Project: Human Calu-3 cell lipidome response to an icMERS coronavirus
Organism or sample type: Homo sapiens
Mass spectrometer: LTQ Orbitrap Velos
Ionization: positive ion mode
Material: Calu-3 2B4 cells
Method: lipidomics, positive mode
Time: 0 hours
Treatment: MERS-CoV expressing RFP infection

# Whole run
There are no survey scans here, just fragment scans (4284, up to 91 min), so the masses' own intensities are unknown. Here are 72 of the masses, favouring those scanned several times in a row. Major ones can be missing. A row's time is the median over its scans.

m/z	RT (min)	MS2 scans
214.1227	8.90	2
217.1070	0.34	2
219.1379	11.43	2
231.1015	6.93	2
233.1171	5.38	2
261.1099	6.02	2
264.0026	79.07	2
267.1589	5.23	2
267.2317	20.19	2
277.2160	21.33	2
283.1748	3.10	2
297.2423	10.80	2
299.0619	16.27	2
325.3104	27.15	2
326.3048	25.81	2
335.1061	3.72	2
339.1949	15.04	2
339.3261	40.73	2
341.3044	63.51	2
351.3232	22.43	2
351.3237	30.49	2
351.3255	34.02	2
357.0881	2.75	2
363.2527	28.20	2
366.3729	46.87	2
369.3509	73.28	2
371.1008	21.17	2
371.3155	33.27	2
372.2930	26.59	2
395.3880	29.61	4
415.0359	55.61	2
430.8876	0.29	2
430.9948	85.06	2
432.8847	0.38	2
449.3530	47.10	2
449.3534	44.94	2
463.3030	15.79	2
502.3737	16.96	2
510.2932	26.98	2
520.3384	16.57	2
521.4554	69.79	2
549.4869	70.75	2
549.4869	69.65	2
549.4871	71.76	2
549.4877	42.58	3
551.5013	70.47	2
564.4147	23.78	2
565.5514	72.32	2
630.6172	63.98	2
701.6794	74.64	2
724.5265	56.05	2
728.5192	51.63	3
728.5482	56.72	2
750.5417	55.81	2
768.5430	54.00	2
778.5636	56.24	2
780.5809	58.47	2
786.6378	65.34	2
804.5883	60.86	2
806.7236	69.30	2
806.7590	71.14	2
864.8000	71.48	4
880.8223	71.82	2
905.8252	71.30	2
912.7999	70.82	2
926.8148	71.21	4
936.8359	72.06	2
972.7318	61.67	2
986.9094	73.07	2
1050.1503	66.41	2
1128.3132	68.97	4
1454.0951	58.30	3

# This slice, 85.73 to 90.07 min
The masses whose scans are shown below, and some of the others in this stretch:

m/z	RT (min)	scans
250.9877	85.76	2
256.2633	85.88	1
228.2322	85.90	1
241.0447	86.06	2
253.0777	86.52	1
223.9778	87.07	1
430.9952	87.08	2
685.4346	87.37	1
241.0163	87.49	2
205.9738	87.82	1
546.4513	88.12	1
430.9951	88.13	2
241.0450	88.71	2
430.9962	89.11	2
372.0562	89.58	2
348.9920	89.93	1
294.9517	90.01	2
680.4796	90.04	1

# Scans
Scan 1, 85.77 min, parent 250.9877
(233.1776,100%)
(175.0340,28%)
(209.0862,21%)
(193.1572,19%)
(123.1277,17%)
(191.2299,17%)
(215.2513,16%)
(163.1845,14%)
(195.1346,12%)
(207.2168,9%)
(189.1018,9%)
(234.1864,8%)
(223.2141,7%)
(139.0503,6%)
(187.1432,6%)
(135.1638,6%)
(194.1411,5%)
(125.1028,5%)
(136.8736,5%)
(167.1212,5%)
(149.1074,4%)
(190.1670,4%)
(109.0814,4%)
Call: Reads as inorganic or metal-containing ion. This scan alone may not settle the call. Estimated probability 0.78.

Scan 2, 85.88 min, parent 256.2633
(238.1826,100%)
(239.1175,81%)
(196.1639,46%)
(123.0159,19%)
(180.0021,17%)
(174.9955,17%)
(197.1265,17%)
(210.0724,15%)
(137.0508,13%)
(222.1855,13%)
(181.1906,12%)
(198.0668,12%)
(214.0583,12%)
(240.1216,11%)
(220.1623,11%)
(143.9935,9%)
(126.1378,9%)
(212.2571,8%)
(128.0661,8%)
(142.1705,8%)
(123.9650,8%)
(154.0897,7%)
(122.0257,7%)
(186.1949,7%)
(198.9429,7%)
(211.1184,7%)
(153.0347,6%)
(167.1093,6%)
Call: Tentative composition C16H34NO+.

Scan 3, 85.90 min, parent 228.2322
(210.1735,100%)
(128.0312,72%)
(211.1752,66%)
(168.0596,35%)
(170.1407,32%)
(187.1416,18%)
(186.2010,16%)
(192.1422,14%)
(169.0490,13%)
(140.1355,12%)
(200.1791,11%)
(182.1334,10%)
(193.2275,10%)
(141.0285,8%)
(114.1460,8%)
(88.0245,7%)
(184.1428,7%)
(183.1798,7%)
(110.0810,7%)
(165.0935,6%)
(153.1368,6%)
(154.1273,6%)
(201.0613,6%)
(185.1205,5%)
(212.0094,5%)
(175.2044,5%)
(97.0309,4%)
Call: Tentative composition C14H30NO+. This scan alone may not settle the call. Much of the strong signal is not assigned to this ion.

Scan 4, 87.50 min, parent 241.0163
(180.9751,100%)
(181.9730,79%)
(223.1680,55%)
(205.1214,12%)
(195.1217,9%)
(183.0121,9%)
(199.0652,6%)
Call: Reads as inorganic or metal-containing ion. This scan alone may not settle the call. Estimated probability 0.78.

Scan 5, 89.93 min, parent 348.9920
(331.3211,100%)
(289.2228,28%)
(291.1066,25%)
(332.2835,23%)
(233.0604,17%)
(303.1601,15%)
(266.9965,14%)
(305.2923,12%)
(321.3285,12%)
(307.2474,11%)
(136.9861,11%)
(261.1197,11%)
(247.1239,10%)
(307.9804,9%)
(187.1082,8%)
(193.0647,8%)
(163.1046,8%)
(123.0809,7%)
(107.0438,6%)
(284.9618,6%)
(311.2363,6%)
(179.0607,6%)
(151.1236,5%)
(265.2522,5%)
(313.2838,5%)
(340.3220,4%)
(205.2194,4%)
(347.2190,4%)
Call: Fragments with one fitting formula: 123.0809 C8H11O+.

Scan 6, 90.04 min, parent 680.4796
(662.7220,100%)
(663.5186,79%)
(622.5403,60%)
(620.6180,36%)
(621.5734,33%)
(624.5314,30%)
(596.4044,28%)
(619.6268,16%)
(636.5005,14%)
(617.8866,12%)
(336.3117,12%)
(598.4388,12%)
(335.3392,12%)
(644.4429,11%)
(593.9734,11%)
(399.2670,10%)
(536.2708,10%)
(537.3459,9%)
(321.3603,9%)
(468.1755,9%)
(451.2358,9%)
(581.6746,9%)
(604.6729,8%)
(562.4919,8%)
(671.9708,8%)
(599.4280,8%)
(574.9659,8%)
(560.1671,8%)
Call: Tentative composition C42H67NO4P+. This ion alone may not settle the call. Much of the strong signal is not assigned to this ion.

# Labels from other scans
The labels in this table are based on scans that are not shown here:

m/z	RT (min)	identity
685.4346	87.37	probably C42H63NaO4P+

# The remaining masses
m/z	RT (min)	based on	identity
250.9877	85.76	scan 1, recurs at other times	probably an inorganic or metal-containing ion (perhaps background, or a peak's tail)
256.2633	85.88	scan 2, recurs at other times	tentatively C16H34NO+ (perhaps background, or a peak's tail)
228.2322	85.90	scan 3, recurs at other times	tentatively C14H30NO+ (the spectrum may be mixed) (perhaps background, or a peak's tail)
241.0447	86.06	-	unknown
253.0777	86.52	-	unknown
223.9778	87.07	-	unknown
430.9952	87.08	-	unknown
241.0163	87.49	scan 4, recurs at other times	probably an inorganic or metal-containing ion (perhaps background, or a peak's tail)
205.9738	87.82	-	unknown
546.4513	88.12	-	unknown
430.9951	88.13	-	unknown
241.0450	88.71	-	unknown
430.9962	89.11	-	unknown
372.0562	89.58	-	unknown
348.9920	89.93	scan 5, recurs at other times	unknown (perhaps background, or a peak's tail)
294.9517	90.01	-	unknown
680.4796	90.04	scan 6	tentatively C42H67NO4P+ (the spectrum may be mixed)